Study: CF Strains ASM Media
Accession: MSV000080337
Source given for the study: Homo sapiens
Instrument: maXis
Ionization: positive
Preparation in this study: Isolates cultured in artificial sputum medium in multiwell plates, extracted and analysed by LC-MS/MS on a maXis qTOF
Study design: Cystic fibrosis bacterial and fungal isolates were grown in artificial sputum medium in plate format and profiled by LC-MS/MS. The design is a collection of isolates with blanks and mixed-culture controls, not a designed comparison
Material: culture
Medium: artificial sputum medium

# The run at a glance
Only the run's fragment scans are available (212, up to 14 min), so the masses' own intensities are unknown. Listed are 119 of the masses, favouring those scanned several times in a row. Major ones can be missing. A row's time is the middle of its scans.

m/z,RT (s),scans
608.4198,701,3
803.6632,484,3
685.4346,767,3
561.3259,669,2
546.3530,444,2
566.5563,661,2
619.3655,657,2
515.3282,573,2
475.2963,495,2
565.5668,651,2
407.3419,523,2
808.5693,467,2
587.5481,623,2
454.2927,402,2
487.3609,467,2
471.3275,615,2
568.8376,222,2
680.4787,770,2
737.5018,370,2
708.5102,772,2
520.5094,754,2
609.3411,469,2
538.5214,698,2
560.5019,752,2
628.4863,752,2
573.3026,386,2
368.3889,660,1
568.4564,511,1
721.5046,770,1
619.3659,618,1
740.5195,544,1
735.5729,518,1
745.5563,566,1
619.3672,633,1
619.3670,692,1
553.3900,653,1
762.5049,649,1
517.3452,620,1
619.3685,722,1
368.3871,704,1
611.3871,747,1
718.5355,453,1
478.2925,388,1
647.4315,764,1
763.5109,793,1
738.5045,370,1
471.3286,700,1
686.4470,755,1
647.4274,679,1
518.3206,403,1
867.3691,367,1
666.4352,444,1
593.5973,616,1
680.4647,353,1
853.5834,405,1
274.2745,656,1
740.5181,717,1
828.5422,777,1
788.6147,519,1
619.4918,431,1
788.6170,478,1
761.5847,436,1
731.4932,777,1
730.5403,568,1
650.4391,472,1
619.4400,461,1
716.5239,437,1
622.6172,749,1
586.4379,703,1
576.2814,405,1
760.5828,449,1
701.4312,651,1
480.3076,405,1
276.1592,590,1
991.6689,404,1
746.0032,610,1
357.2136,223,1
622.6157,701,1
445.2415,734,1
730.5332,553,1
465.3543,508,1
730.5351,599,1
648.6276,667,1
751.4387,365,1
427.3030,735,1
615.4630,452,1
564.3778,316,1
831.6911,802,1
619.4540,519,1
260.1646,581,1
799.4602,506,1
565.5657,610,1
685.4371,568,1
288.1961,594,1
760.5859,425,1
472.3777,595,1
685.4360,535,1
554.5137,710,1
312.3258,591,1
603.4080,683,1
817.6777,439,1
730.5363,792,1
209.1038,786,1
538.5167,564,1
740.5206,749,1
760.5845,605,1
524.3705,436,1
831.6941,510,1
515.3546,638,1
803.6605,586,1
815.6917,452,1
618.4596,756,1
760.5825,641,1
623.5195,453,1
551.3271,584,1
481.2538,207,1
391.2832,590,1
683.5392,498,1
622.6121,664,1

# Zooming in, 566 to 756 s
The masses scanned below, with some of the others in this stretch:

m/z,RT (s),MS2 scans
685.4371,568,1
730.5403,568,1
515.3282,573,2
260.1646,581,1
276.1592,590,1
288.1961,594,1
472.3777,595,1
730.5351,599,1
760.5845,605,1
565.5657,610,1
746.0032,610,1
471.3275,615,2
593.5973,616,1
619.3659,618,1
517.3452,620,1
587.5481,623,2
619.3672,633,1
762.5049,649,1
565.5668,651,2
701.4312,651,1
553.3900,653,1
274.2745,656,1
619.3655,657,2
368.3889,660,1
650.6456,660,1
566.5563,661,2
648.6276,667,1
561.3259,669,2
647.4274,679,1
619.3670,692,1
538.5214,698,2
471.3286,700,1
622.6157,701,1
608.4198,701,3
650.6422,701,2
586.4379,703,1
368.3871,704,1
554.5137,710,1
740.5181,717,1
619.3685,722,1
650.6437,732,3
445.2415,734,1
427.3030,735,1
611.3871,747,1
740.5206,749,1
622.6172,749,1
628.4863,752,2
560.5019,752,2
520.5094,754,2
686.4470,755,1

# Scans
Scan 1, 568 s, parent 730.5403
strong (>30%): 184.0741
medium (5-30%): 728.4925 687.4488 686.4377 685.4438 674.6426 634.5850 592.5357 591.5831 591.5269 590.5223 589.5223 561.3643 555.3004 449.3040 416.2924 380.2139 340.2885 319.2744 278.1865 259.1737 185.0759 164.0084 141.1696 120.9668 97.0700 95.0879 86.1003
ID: Composition C40H77NO8P+; not identified further. Likely class: Glycerophospholipids.
Annotated peaks: m/z 184.0741 C5H15NO4P+; m/z 278.1865 C13H29NO3P+; m/z 416.2924 C22H43NO4P+; m/z 449.3040 C23H46O6P+; m/z 589.5223 C38H69O4+; m/z 590.5223 C34H73NO4P+

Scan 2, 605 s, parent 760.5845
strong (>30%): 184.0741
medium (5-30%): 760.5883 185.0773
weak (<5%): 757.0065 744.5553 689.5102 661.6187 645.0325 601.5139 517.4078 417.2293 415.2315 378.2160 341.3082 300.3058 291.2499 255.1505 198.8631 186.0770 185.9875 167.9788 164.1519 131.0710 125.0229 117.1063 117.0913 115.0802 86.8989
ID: Level 3: PC 34:1 | C42H82NO8P | [M+H]+. Only the total of carbons and double bonds is known.
Annotated peaks: m/z 184.0741 C5H15NO4P+; m/z 760.5883 C42H83NO8P+ (precursor)

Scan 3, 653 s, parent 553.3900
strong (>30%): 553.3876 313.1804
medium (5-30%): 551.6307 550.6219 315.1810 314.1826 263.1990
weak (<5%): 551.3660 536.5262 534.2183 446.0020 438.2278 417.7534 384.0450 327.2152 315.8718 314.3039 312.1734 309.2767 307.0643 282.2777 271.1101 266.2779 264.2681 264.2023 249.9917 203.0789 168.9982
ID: Ion formula probably C30H58NaO5S+.
Possible structures for C30H58O5S [M+Na]+ (probability): Didodecyl 3,3'-sulphinylbispropionate, CCCCCCCCCCCCOC(=O)CC[S+]([O-])CCC(=O)OCCCCCCCCCCCC, p=0.35; something else, p=0.65
Annotated peaks: m/z 313.1804 C15H30NaO3S+; m/z 553.3876 C30H58NaO5S+ (precursor)

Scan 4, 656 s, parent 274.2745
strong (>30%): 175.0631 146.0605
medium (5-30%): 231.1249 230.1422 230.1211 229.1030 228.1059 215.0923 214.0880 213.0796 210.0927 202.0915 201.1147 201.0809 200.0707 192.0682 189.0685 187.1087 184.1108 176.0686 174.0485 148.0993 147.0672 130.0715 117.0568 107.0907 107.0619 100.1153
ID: Ion formula probably C16H36NO2+. Some main peaks are unassigned, so the spectrum may be mixed.

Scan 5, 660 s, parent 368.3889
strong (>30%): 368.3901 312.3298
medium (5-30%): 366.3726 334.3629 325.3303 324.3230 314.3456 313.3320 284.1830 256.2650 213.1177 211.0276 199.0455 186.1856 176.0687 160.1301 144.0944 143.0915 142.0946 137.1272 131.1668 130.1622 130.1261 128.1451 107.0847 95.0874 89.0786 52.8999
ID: Ion formula probably C24H50NO+.

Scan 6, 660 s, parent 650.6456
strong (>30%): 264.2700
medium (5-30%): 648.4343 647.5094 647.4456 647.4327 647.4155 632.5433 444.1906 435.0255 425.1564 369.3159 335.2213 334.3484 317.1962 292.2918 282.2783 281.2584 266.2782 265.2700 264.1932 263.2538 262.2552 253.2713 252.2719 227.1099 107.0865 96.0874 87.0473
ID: Level 3: Cer 18:1;O2/24:0 | C42H83NO3 | [M+H]+.
Annotated peaks: m/z 107.0865 C8H11+; m/z 262.2552 C18H32N+; m/z 264.2700 C18H34N+; m/z 282.2783 C18H36NO+; m/z 334.3484 C23H44N+

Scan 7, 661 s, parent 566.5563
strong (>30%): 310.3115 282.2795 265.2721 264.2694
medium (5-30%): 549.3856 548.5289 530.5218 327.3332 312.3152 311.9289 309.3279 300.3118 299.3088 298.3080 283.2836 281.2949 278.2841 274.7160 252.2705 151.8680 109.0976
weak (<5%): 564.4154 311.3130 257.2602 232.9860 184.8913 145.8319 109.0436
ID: Composition C36H72NO3+; not identified further. Likely class: Sphingolipids. A better scan would help confirm this.
Annotated peaks: m/z 252.2705 C17H34N+; m/z 264.2694 C18H34N+; m/z 278.2841 C19H36N+; m/z 282.2795 C18H36NO+; m/z 298.3080 C19H40NO+; m/z 310.3115 C20H40NO+

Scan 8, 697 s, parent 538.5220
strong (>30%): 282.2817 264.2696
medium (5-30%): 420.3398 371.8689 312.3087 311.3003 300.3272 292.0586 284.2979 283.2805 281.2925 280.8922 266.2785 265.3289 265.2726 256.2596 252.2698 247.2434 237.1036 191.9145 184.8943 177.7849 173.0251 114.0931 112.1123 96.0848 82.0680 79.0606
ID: [M+H]+ of Cer 18:1;O2/16:0, C34H67NO3 (rule-based lipid annotation). Double-bond positions are not determined.
Annotated peaks: m/z 112.1123 C7H14N+; m/z 247.2434 C18H31+; m/z 252.2698 C17H34N+; m/z 264.2696 C18H34N+; m/z 282.2817 C18H36NO+; m/z 300.3272 C19H42NO+

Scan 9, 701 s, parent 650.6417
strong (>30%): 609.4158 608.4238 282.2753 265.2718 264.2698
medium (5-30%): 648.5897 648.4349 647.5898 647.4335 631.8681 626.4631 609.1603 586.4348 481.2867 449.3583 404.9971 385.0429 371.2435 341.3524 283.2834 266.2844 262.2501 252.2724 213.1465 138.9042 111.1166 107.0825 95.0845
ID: Likely formula C42H83NO3 ([M+H]+, ion C42H84NO3+). Some main peaks are unassigned, so the spectrum may be mixed.

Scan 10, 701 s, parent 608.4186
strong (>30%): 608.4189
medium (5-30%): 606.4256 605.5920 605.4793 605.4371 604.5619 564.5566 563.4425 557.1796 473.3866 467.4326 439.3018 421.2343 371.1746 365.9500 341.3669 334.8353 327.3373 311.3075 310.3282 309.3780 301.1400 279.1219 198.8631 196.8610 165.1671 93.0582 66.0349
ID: Ion formula probably C38H55N3NaO2+. This ion alone may not settle the call.

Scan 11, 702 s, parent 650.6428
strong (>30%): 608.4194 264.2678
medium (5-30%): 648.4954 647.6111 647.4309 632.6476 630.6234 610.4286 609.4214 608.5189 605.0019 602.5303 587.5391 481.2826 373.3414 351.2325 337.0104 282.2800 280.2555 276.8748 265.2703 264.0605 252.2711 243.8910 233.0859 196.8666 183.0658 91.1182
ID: Cer 18:1;O2/24:0, C42H83NO3, [M+H]+; ceramide by its class-specific fragments.
Annotated peaks: m/z 264.2678 C18H34N+; m/z 282.2800 C18H36NO+

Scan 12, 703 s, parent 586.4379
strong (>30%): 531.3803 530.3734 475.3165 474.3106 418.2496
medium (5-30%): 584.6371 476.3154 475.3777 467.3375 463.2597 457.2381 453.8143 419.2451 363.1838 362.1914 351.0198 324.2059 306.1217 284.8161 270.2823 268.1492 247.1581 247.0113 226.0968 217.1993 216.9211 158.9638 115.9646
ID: Ion formula probably C38H56N3O2+. A better scan would help confirm this.
Annotated peaks: m/z 226.0968 C13H12N3O+; m/z 306.1217 C18H16N3O2+; m/z 324.2059 C20H26N3O+; m/z 418.2496 C26H32N3O2+; m/z 474.3106 C30H40N3O2+; m/z 530.3734 C34H48N3O2+

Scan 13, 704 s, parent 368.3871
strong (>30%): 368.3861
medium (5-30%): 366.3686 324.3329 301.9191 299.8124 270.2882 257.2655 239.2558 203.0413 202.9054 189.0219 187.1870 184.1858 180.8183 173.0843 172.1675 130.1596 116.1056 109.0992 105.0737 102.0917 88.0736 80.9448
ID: Ion formula probably C24H50NO+. A better scan would help confirm this.

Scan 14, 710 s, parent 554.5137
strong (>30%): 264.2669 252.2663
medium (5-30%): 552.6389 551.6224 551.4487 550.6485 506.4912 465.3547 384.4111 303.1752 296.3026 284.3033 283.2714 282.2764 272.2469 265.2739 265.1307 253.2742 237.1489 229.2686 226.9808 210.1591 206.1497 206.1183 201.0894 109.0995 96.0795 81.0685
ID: Ion formula probably C34H68NO4+. A better scan would help confirm this.

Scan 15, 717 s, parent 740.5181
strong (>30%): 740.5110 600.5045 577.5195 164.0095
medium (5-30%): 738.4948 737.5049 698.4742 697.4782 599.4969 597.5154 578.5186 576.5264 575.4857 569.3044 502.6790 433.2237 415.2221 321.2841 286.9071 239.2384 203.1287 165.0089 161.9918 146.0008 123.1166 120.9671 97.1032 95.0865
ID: A weak lead: PE 34:1, C39H76NO8P, [M+Na]+. A better scan would help confirm this.
Annotated peaks: m/z 95.0865 C7H11+; m/z 123.1166 C9H15+; m/z 146.0008 C4H5NO3P+; m/z 161.9918 C2H6NNaO4P+; m/z 203.1287 C10H19O4+; m/z 239.2384 C16H31O+; m/z 600.5045 C33H72NNaO4P+; m/z 697.4782 C37H71NaO8P+; m/z 698.4742 C36H70NNaO8P+

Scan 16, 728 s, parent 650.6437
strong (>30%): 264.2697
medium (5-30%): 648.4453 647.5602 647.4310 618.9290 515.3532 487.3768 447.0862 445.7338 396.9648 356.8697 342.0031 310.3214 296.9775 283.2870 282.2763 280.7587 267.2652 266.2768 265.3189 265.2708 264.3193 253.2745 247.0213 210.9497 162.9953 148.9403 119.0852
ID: The fragments point to ceramide: Cer 18:1;O2/24:0, C42H83NO3, [M+H]+. Double-bond positions are not determined.
Annotated peaks: m/z 119.0852 C9H11+; m/z 264.2697 C18H34N+

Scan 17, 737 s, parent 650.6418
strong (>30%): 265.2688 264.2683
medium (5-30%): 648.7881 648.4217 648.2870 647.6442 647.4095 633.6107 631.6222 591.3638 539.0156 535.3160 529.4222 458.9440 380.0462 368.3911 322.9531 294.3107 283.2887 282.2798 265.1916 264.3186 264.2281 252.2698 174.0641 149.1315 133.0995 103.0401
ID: Cer 18:1;O2/24:0, C42H83NO3, [M+H]+; ceramide by its class-specific fragments.
Annotated peaks: m/z 103.0401 C4H7O3+; m/z 149.1315 C11H17+; m/z 252.2698 C17H34N+; m/z 264.2683 C18H34N+; m/z 282.2798 C18H36NO+; m/z 368.3911 C24H50NO+

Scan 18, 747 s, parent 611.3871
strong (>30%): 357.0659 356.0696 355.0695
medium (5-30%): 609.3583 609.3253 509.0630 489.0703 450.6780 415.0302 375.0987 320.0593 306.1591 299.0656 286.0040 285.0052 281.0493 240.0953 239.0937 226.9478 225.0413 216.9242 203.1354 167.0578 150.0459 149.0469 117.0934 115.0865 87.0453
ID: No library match. No formula scored well. Fragments with one fitting formula: 115.0865 C5H11N2O+, 87.0453 C4H7O2+.

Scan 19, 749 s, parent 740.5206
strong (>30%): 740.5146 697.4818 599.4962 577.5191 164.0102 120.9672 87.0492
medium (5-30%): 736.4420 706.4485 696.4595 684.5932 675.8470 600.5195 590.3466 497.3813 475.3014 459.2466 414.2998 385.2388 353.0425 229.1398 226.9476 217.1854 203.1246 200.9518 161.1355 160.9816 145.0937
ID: A weak lead: PE 34:1, C39H76NO8P, [M+Na]+.

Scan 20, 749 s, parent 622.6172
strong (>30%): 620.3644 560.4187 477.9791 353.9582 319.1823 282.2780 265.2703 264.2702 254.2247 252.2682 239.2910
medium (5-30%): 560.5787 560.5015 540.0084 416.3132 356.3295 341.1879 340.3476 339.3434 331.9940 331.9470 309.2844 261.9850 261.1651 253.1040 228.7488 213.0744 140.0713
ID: Cer 18:1;O2/22:0, C40H79NO3, [M+H]+; ceramide by its class-specific fragments.
Annotated peaks: m/z 140.0713 C7H10NO2+; m/z 252.2682 C17H34N+; m/z 264.2702 C18H34N+; m/z 282.2780 C18H36NO+; m/z 560.5787 C38H74NO+

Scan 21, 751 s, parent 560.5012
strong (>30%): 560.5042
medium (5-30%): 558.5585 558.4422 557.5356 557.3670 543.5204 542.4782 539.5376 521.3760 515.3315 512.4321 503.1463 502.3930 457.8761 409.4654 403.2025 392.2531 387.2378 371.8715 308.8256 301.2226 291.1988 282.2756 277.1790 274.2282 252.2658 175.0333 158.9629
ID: Composition C34H67NNaO3+; not identified further. This ion alone may not settle the call.

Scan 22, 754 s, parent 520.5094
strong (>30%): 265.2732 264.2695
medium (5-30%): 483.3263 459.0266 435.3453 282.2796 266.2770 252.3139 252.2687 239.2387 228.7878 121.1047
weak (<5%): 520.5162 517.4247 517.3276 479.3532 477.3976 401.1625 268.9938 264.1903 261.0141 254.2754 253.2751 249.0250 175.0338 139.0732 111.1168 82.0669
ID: Cer 18:1;O2/16:0, C34H67NO3, [M+H-H2O]+; ceramide by its class-specific fragments.
Annotated peaks: m/z 111.1168 C8H15+; m/z 239.2387 C16H31O+; m/z 252.2687 C17H34N+; m/z 264.2695 C18H34N+; m/z 282.2796 C18H36NO+

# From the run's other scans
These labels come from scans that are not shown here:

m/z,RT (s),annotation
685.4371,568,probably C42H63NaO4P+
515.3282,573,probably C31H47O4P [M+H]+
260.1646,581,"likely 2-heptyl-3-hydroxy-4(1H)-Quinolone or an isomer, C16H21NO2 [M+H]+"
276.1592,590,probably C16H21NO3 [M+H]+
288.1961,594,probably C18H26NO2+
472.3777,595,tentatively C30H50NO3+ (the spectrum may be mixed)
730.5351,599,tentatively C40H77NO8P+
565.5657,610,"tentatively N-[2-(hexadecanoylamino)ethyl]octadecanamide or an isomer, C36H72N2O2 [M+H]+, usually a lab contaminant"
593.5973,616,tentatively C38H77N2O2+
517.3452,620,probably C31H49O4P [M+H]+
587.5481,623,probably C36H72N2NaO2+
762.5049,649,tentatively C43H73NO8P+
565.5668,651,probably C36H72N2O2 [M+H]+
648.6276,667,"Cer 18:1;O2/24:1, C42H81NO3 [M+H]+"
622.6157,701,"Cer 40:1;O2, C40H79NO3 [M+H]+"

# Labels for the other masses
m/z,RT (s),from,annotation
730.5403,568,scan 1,C40H77NO8P+
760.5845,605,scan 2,"PC 34:1, C42H82NO8P [M+H]+"
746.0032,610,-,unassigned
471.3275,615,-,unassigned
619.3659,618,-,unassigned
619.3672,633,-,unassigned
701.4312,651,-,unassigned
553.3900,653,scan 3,tentatively C30H58NaO5S+
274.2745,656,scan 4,tentatively C16H36NO2+ (the spectrum may be mixed)
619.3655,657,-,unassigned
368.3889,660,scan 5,tentatively C24H50NO+
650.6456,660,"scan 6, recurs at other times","Cer 18:1;O2/24:0, C42H83NO3 [M+H]+ (perhaps background, or a peak's tail)"
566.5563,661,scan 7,probably C36H72NO3+
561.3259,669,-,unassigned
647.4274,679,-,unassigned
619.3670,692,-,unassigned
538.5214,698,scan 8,"Cer 18:1;O2/16:0, C34H67NO3 [M+H]+"
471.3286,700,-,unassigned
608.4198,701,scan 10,tentatively C38H55N3NaO2+
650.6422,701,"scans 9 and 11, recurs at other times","Cer 18:1;O2/24:0, C42H83NO3 [M+H]+ (perhaps background, or a peak's tail)"
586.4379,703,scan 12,tentatively C38H56N3O2+
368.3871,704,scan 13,tentatively C24H50NO+
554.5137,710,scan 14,tentatively C34H68NO4+
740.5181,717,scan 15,"tentatively PE 34:1, C39H76NO8P [M+Na]+"
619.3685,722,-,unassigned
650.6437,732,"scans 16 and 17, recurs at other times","Cer 18:1;O2/24:0, C42H83NO3 [M+H]+ (perhaps background, or a peak's tail)"
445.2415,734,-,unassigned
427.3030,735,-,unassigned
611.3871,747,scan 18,unassigned
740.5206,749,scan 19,"tentatively PE 34:1, C39H76NO8P [M+Na]+"
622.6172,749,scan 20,"Cer 18:1;O2/22:0, C40H79NO3 [M+H]+"
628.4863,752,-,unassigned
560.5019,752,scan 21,probably C34H67NNaO3+
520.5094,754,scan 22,"Cer 18:1;O2/16:0, C34H67NO3 [M+H-H2O]+"
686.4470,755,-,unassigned